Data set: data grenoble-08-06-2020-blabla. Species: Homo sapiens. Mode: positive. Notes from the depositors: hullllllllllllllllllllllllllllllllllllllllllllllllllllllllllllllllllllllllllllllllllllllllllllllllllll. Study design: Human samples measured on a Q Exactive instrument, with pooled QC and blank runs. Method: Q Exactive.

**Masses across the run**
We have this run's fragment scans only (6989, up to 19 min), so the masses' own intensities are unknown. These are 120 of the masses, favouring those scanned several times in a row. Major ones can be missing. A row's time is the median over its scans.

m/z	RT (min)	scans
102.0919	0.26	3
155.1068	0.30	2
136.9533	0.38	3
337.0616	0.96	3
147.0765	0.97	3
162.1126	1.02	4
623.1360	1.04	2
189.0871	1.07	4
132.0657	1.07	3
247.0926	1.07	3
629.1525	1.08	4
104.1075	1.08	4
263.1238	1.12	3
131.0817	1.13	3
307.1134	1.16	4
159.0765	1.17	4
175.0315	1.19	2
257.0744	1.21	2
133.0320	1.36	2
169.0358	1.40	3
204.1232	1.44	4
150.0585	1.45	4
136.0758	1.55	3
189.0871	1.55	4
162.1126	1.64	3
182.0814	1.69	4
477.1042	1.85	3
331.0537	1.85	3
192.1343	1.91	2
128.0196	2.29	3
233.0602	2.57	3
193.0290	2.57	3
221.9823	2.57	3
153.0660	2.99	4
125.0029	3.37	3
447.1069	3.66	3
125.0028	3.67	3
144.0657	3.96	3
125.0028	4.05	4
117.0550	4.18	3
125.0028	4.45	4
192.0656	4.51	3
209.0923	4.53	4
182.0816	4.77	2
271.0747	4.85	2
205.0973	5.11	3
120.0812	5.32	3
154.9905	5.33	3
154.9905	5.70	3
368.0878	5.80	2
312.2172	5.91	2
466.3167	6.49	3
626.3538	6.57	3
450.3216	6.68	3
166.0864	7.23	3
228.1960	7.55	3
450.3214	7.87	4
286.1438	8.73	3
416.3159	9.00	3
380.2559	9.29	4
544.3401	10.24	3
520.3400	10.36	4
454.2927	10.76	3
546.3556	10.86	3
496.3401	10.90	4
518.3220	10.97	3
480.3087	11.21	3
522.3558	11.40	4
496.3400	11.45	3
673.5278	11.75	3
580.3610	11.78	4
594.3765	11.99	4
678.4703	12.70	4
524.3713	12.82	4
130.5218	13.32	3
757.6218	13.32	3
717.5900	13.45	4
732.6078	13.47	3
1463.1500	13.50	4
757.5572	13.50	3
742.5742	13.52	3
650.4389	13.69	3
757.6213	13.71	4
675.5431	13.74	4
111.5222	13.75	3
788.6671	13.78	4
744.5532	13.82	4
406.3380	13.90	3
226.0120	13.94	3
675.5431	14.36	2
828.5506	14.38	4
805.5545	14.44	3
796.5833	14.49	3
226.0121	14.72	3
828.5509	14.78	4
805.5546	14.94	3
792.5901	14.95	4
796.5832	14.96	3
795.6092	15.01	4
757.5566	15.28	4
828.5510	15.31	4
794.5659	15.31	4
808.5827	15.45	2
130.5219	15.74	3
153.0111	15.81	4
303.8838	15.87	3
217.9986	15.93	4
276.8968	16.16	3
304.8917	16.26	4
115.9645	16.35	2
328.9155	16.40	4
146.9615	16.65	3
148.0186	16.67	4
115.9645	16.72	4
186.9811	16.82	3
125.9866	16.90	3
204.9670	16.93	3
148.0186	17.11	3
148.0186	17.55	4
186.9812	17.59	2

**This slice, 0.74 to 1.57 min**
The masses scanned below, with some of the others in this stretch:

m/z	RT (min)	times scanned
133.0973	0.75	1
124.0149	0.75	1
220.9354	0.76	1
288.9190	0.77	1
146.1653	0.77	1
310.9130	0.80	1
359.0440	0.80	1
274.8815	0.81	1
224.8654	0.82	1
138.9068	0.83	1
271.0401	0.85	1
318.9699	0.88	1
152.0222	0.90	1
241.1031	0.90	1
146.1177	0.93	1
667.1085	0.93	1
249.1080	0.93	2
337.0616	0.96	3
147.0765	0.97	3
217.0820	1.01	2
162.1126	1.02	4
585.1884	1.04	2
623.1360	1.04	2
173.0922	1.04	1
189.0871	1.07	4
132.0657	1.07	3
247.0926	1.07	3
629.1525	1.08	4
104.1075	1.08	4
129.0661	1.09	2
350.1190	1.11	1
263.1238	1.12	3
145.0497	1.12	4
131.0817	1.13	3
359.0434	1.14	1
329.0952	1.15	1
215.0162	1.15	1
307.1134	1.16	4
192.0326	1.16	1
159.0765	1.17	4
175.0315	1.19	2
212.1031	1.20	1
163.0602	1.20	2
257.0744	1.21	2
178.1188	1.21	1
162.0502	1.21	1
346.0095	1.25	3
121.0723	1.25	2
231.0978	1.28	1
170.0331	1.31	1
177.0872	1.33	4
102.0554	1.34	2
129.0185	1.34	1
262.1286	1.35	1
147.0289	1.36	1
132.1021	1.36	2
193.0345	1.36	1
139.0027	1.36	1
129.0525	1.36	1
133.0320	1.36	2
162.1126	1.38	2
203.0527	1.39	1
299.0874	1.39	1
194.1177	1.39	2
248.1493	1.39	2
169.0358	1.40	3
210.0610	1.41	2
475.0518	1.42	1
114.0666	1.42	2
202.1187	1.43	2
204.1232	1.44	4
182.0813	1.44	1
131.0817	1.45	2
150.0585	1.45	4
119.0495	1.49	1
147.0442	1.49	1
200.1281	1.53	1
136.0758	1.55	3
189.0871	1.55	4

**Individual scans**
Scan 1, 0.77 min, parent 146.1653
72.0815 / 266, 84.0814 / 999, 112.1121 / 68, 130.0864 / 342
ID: C7H19N3, seen as [M+H]+; assigned to spermidine, NCCCCNCCCN. Some main peaks are unassigned, so the spectrum may be mixed.

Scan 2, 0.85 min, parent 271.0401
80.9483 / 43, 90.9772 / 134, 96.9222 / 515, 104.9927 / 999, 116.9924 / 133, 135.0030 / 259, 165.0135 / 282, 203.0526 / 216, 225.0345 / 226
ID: Neutral losses: CH2O2 to 225.0345, C6H12O6 to 90.9772. Formula: undetermined. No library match.

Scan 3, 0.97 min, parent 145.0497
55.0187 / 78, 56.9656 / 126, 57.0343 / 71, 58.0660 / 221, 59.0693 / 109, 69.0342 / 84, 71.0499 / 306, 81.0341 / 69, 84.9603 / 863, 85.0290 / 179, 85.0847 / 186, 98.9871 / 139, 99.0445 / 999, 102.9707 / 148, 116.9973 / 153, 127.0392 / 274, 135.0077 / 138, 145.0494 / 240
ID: Composition C6H9O4+; not identified further.

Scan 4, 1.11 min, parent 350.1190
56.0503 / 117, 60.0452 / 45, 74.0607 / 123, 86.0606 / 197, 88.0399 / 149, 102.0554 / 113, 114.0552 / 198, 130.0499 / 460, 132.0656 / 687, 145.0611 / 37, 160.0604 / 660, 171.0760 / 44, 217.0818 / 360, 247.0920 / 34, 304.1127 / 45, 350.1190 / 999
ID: C12H20N3O9+; most likely C12H19N3O9 as [M+H]+. No structure assigned. Class: Carboxylic acids and derivatives.
Peaks:
350.1190: precursor
217.0818: C8H13N2O5+
160.0604: C6H10NO4+
145.0611: C5H9N2O3+
132.0656: C5H10NO3+
130.0499: C5H8NO3+
114.0552: C5H8NO2+
102.0554: C4H8NO2+
88.0399: C3H6NO2+
86.0606: C4H8NO+
74.0607: C3H8NO+
60.0452: C2H6NO+
56.0503: C3H6N+
Candidates for C12H19N3O9 [M+H]+, with the chance of each:
O=C(O)CNC(=O)CN(CCN(CC(=O)O)CC(=O)O)CC(=O)O (in silico) (0.22)
something else (0.78)

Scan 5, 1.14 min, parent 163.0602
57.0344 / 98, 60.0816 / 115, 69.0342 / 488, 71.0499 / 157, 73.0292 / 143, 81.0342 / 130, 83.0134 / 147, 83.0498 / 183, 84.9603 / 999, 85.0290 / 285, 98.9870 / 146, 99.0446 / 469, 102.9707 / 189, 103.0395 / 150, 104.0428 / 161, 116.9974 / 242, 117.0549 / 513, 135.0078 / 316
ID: Composition C6H11O5+; not identified further.
Peaks:
117.0549: C5H9O3+
103.0395: C4H7O3+
99.0446: C5H7O2+
85.0290: C4H5O2+
83.0498: C5H7O+
83.0134: C4H3O2+
81.0342: C5H5O+
73.0292: C3H5O2+
71.0499: C4H7O+
69.0342: C4H5O+
57.0344: C3H5O+

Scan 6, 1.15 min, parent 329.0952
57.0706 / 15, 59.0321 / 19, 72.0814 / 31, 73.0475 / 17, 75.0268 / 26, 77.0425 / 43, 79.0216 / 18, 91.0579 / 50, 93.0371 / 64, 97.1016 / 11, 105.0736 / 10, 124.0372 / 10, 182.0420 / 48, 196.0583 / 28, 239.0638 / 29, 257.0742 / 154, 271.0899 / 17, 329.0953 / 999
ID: Composition C11H18N2NaO8+; not identified further. Another ion of the same compound would help confirm this.

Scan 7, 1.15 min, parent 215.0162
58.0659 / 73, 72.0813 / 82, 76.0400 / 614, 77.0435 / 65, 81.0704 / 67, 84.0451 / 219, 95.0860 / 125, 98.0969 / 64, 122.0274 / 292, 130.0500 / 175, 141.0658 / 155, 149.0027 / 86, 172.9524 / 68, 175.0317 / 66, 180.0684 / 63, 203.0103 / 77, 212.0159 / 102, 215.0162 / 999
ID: Best ion formula, uncertain: C6H8NaO7+. Another ion of the same compound would help confirm this. Some main peaks are unassigned, so the spectrum may be mixed.

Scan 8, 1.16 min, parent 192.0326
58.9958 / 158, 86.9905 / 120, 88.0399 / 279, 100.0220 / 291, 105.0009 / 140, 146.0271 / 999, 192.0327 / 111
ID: Tentatively 2-methyl-1,3-thiazolidine-2,4-dicarboxylic acid, CC1(C(=O)O)NC(C(=O)O)CS1 (C6H9NO4S, [M+H]+). Class: Carboxylic acids and derivatives.
Peaks:
192.0327: precursor
146.0271: C5H8NO2S+
105.0009: C3H5O2S+
100.0220: C4H6NS+
88.0399: C3H6NO2+
86.9905: C3H3OS+
58.9958: C2H3S+
Candidates for C6H9NO4S [M+H]+, with the chance of each:
2-methyl-1,3-thiazolidine-2,4-dicarboxylic acid, CC1(C(=O)O)NC(C(=O)O)CS1 (0.50)
2-(carboxymethyl)-1,3-thiazolidine-4-carboxylic acid, O=C(O)CC1NC(C(=O)O)CS1 (0.08)
2-methyl-1,3-thiazolidine-2,5-dicarboxylic acid, CC1(C(=O)O)NCC(C(=O)O)S1 (0.05)
thiomorpholine-3,5-dicarboxylic acid, O=C(O)C1CSCC(C(=O)O)N1 (0.04)
something else (0.33)

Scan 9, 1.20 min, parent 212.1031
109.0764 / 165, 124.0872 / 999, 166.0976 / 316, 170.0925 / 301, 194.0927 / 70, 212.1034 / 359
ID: Tentatively N-Acetyl-1-methyl-histidine, CC(=O)NC(Cc1cn(C)cn1)C(=O)O (C9H13N3O3, [M+H]+). Class: Carboxylic acids and derivatives.
Peaks:
212.1034: precursor
194.0927: C9H12N3O2+
170.0925: C7H12N3O2+
166.0976: C8H12N3O+
124.0872: C6H10N3+
109.0764: C6H9N2+
Candidates for C9H13N3O3 [M+H]+, with the chance of each:
N-Acetyl-1-methyl-histidine, CC(=O)NC(Cc1cn(C)cn1)C(=O)O (0.52)
N-Acetyl-3-methylhistidine, CC(=O)NC(Cc1cncn1C)C(=O)O (0.05)
something else (0.43)

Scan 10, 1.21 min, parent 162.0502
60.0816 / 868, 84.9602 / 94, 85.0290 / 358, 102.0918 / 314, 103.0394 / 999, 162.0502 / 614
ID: Formula: undetermined. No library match.

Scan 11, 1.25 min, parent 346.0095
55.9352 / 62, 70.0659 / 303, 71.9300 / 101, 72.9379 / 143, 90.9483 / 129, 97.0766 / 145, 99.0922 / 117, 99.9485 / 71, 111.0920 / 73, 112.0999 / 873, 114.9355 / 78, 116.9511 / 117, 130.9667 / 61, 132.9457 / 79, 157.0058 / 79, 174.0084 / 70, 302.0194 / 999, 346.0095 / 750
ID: Reads as iron adduct ion (FeC10H14N2O8+).

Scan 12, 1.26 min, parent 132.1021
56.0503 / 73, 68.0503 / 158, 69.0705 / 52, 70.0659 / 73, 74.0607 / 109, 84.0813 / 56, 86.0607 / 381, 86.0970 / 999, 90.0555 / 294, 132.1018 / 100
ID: [M+H]+ of C6H13NO2; a weak lead is Leucine, CC(C)CC(N)C(=O)O or something close to it. Class: Carboxylic acids and derivatives.
Peaks:
132.1018: precursor
90.0555: C3H8NO2+
86.0970: C5H12N+
86.0607: C4H8NO+
84.0813: C5H10N+
74.0607: C3H8NO+
70.0659: C4H8N+
69.0705: C5H9+
68.0503: C4H6N+
56.0503: C3H6N+

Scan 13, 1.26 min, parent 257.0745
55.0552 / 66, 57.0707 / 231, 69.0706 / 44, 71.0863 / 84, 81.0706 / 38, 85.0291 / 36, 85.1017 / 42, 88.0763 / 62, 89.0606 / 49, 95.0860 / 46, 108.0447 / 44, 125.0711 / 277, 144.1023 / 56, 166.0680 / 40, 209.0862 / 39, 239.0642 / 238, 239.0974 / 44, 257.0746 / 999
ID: Best ion formula, uncertain: C8H14N2NaO6+.
Peaks:
257.0746: precursor
239.0642: C8H12N2NaO5+
144.1023: C7H14NO2+
125.0711: C6H9N2O+
108.0447: C6H6NO+
95.0860: C7H11+
89.0606: C4H9O2+
88.0763: C4H10NO+
85.1017: C6H13+
85.0291: C4H5O2+
81.0706: C6H9+
71.0863: C5H11+
69.0706: C5H9+
57.0707: C4H9+
55.0552: C4H7+

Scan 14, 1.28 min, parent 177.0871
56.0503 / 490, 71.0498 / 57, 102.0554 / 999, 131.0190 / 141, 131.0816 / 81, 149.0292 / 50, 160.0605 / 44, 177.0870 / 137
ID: Likely Ethylenediaminediacetic acid, O=C(O)CNCCNCC(=O)O (C6H12N2O4, [M+H]+). Class: Carboxylic acids and derivatives.
Peaks:
177.0870: precursor
160.0605: C6H10NO4+
131.0816: C5H11N2O2+
102.0554: C4H8NO2+ (*CCNCC(=O)O)
71.0498: C4H7O+
56.0503: C3H6N+
Candidates for C6H12N2O4 [M+H]+, with the chance of each:
Ethylenediaminediacetic acid, O=C(O)CNCCNCC(=O)O (0.70)
2-[2-aminoethyl(carboxymethyl)amino]acetic acid, NCCN(CC(=O)O)CC(=O)O (0.11)
something else (0.19)

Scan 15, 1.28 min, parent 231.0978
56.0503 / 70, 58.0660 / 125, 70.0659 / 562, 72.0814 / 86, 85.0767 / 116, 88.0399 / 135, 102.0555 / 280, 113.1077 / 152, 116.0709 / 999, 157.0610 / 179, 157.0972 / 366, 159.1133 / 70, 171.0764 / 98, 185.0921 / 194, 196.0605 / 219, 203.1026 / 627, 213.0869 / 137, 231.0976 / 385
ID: C9H15N2O5+; most likely C9H14N2O5 as [M+H]+. No structure assigned. Class: Carboxylic acids and derivatives.
Peaks:
231.0976: precursor
213.0869: C9H13N2O4+
203.1026: C8H15N2O4+
196.0605: C9H10NO4+
185.0921: C8H13N2O3+
171.0764: C7H11N2O3+
159.1133: C7H15N2O2+
157.0972: C7H13N2O2+
157.0610: C6H9N2O3+
116.0709: C5H10NO2+
113.1077: C6H13N2+
102.0555: C4H8NO2+
88.0399: C3H6NO2+
85.0767: C4H9N2+
72.0814: C4H10N+
70.0659: C4H8N+
58.0660: C3H8N+
56.0503: C3H6N+

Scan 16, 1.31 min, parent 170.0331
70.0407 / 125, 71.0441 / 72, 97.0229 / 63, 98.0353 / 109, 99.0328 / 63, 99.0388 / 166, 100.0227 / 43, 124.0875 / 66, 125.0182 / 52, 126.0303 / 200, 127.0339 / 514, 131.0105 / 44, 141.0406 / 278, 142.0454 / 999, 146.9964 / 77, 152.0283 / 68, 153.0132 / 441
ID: By mass alone: 98.0353 C3H4N3O+, 70.0407 C2H4N3+. Formula: undetermined. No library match.

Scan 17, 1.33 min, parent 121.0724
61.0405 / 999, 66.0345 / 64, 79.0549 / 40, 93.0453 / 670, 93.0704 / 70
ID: Best ion formula, uncertain: C2H9N4O2+.

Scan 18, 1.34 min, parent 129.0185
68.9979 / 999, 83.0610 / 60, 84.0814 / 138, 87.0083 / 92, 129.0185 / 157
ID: Neutral losses: C2H4O2 to 68.9979. By mass alone: 87.0083 C3H3O3+. Formula: undetermined. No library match.

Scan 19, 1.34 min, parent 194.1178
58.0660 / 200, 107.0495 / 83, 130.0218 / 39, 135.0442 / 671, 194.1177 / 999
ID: Tentatively (4-carboxyphenyl)methyl-trimethylazanium, C[N+](C)(C)Cc1ccc(C(=O)O)cc1 (C11H16NO2, [M]+).
Peaks:
194.1177: precursor
135.0442: C8H7O2+
107.0495: C7H7O+
58.0660: C3H8N+
Candidates for C11H16NO2 [M]+, with the chance of each:
(4-carboxyphenyl)methyl-trimethylazanium, C[N+](C)(C)Cc1ccc(C(=O)O)cc1 (0.57)
(3-carboxyphenyl)methyl-trimethylazanium, C[N+](C)(C)Cc1cccc(C(=O)O)c1 (0.06)
something else (0.37)

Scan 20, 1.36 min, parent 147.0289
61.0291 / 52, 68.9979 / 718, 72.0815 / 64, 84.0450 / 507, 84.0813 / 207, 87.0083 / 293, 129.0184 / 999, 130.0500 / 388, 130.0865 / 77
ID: Neutral losses: H2O to 129.0184, C2H4O2 to 87.0083. By mass alone: 87.0083 C3H3O3+, 84.0450 C4H6NO+, 61.0291 C2H5O2+. Commonly read as 84.0450 (glutamate or glutamine fragment), though other structures fit. Formula: undetermined. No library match.

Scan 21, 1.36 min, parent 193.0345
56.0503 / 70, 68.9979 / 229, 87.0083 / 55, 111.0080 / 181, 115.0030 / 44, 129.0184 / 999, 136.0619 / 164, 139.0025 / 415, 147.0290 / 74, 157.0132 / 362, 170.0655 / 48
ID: [M+H]+, C6H8O7, O=C(O)CC(O)(CC(=O)O)C(=O)O, Citric acid [level 2].
Peaks:
157.0132: C6H5O5+
147.0290: C5H7O5+
129.0184: C5H5O4+
115.0030: C4H3O4+
111.0080: C5H3O3+
87.0083: C3H3O3+
68.9979: C3HO2+

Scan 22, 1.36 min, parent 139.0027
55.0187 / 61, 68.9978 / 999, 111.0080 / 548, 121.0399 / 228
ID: Best ion formula, uncertain: C6H3O4+. May be an in-source fragment.
Peaks:
111.0080: C5H3O3+
68.9978: C3HO2+
55.0187: C3H3O+

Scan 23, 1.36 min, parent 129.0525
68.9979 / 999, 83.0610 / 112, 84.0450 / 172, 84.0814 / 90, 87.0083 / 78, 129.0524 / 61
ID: By mass alone: 84.0450 C4H6NO+, 83.0610 C4H7N2+. Commonly read as 84.0450 (glutamate or glutamine fragment), though other structures fit. Formula: undetermined. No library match.

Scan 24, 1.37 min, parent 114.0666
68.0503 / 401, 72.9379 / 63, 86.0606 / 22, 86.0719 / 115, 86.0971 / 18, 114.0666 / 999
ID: Best ion formula, uncertain: C4H8N3O+.

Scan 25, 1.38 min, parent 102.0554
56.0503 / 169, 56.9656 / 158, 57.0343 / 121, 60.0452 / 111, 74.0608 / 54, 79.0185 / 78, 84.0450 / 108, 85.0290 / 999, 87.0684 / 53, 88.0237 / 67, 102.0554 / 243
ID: C4H8NO2+; most likely C4H7NO2 as [M+H]+. No structure assigned.
Peaks:
102.0554: precursor
85.0290: C4H5O2+
84.0450: C4H6NO+
74.0608: C3H8NO+
60.0452: C2H6NO+
57.0343: C3H5O+
56.0503: C3H6N+
Candidates for C4H7NO2 [M+H]+, with the chance of each:
Acetoacetamide, CC(=O)CC(N)=O (0.13)
something else (0.87)

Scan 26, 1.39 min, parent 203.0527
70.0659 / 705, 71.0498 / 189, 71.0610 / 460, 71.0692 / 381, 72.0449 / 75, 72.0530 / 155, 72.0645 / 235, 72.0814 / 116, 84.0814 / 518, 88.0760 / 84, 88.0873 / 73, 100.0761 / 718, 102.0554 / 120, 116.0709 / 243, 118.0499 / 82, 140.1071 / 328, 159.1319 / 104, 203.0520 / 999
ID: By mass alone: 72.0449 C3H6NO+, 71.0610 C3H7N2+, 71.0498 C4H7O+. Formula: undetermined. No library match.

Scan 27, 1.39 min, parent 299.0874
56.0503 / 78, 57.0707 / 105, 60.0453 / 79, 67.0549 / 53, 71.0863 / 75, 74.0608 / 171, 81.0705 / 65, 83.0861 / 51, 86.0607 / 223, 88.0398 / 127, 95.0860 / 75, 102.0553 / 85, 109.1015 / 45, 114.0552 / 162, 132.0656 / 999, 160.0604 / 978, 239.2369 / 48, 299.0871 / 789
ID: By mass alone: 132.0656 C5H10NO3+, 114.0552 C5H8NO2+, 102.0553 C4H8NO2+, 95.0860 C7H11+, 88.0398 C3H6NO2+, 86.0607 C4H8NO+, 83.0861 C6H11+, 81.0705 C6H9+, 74.0608 C3H8NO+, 71.0863 C5H11+, 67.0549 C5H7+, 57.0707 C4H9+. Formula: undetermined. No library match.

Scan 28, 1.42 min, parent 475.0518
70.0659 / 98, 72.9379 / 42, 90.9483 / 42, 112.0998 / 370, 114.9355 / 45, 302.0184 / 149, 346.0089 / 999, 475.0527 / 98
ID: Reads as iron adduct ion (FeC15H24O12Na+).

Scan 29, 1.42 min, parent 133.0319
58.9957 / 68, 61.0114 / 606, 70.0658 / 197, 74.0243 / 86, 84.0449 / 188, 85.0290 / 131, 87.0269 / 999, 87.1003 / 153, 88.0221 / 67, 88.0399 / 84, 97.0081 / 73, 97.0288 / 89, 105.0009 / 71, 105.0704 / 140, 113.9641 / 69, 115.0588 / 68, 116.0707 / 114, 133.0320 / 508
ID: Neutral losses: CH2O2 to 87.0269, CH4S to 85.0290. By mass alone: 85.0290 C4H5O2+. Formula: undetermined. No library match.

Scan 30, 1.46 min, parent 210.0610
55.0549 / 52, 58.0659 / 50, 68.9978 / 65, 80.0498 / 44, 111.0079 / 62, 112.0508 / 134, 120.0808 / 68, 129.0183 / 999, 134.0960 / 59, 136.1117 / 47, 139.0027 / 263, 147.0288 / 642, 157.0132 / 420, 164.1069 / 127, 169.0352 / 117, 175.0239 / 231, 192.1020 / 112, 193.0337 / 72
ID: Appears at about the same time as scan 21, and together they fit one molecule, C6H8O7, as [M+H]+ there and [M+NH4]+ here. Likely Citric acid, O=C(O)CC(O)(CC(=O)O)C(=O)O (C6H8O7, [M+NH4]+). Class: Carboxylic acids and derivatives.
Peaks:
175.0239: C6H7O6+
169.0352: C4H9O7+
157.0132: C6H5O5+
147.0288: C5H7O5+
129.0183: C5H5O4+
111.0079: C5H3O3+
68.9978: C3HO2+
55.0549: C4H7+
Candidates for C6H8O7 [M+NH4]+, with the chance of each:
Citric acid, O=C(O)CC(O)(CC(=O)O)C(=O)O (0.90)
something else (0.10)

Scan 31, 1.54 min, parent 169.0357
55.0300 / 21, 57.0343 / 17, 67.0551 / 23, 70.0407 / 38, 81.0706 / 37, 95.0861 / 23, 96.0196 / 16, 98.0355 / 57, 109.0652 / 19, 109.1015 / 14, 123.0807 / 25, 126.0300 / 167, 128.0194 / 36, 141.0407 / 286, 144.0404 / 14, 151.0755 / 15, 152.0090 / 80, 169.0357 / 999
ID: Likely Uric acid, O=c1[nH]c(=O)c2[nH]c(O)nc2[nH]1 (C5H4N4O3, [M+H]+). Class: Imidazopyrimidines.
Peaks:
169.0357: precursor
141.0407: C4H5N4O2+
126.0300: C4H4N3O2+
98.0355: C3H4N3O+
96.0196: C3H2N3O+
57.0343: C3H5O+
55.0300: C2H3N2+
Candidates for C5H4N4O3 [M+H]+, with the chance of each:
Uric acid, O=c1[nH]c(=O)c2[nH]c(O)nc2[nH]1 (0.85)
2,4-dihydro-1H-pyrazolo[4,3-d]pyrimidine-3,5,7-trione, O=c1[nH]c(=O)c2[nH][nH]c(=O)c2[nH]1 (0.04)
something else (0.11)

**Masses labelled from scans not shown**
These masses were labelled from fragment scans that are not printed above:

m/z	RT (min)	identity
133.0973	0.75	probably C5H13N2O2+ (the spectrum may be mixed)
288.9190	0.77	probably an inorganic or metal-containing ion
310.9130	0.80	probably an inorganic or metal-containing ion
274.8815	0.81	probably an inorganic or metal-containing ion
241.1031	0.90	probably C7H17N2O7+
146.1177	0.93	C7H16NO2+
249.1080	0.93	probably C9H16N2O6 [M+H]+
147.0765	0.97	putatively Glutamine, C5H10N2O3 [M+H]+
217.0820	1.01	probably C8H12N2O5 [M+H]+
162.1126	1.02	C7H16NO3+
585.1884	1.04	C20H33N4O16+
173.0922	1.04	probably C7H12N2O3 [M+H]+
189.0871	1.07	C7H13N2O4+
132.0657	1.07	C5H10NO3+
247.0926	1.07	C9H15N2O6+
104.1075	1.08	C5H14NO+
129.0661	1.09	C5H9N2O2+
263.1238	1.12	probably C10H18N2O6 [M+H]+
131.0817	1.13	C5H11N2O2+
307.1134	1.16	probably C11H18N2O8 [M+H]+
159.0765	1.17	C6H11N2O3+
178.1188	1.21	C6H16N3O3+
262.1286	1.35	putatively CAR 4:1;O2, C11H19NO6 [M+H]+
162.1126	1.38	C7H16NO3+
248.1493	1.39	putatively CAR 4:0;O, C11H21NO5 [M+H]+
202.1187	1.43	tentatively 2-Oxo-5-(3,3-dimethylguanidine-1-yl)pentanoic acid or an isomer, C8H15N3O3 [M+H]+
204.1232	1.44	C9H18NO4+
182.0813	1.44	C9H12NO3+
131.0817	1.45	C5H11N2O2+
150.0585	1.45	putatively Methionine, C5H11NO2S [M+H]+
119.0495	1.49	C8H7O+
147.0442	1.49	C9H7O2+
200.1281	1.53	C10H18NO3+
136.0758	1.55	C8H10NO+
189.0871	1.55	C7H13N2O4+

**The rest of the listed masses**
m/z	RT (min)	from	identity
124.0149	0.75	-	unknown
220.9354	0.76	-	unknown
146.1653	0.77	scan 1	likely spermidine, C7H19N3 [M+H]+ (the spectrum may be mixed)
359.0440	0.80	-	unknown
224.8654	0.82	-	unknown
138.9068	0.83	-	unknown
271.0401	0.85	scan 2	unknown
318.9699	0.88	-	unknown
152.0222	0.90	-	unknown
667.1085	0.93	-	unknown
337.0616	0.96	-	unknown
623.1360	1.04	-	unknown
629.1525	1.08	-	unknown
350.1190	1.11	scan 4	probably C12H19N3O9 [M+H]+
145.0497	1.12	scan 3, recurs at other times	probably C6H9O4+ (perhaps background, or a peak's tail)
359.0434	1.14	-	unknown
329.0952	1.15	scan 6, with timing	probably [M+Na]+ of the molecule that gives 307.1134 (C11H18N2O8)
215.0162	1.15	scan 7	tentatively C6H8NaO7+ (the spectrum may be mixed)
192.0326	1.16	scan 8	tentatively 2-methyl-1,3-thiazolidine-2,4-dicarboxylic acid, C6H9NO4S [M+H]+
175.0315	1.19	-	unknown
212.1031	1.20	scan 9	tentatively N-Acetyl-1-methyl-histidine, C9H13N3O3 [M+H]+
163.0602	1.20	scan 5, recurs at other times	C6H11O5+ (perhaps background, or a peak's tail)
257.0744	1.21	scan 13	tentatively C8H14N2NaO6+
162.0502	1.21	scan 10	unknown
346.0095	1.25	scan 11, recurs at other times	probably an iron adduct ion (perhaps background, or a peak's tail)
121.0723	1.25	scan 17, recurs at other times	tentatively C2H9N4O2+ (perhaps background, or a peak's tail)
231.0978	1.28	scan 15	probably C9H14N2O5 [M+H]+
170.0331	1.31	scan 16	unknown
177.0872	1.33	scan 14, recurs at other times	likely Ethylenediaminediacetic acid, C6H12N2O4 [M+H]+ (perhaps background, or a peak's tail)
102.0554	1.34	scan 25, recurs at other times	probably C4H7NO2 [M+H]+ (perhaps background, or a peak's tail)
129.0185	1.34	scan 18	unknown
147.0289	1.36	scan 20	unknown
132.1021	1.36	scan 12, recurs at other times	tentatively Leucine or an isomer, C6H13NO2 [M+H]+ (perhaps background, or a peak's tail)
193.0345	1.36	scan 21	putatively Citric acid, C6H8O7 [M+H]+
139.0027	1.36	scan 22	tentatively C6H3O4+
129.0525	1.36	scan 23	unknown
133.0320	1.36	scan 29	unknown
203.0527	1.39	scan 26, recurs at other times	unknown (perhaps background, or a peak's tail)
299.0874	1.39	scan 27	unknown
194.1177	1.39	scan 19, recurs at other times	tentatively (4-carboxyphenyl)methyl-trimethylazanium, C11H16NO2 [M]+, usually a lab contaminant (perhaps background, or a peak's tail)
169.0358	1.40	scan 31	likely Uric acid, C5H4N4O3 [M+H]+
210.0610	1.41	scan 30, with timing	probably [M+NH4]+ of the molecule that gives 193.0345 (putatively Citric acid)
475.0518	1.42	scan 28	probably an iron adduct ion
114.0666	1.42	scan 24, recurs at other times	tentatively C4H8N3O+ (perhaps background, or a peak's tail)

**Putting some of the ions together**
- At 1.16 min, 2 masses probably come from one molecule, C11H18N2O8: 307.1134 [M+H]+ and 329.0952 [M+Na]+.
- At 1.36 min, 2 masses probably come from one molecule, putatively Citric acid (C6H8O7): 193.0345 [M+H]+ and 210.0610 [M+NH4]+.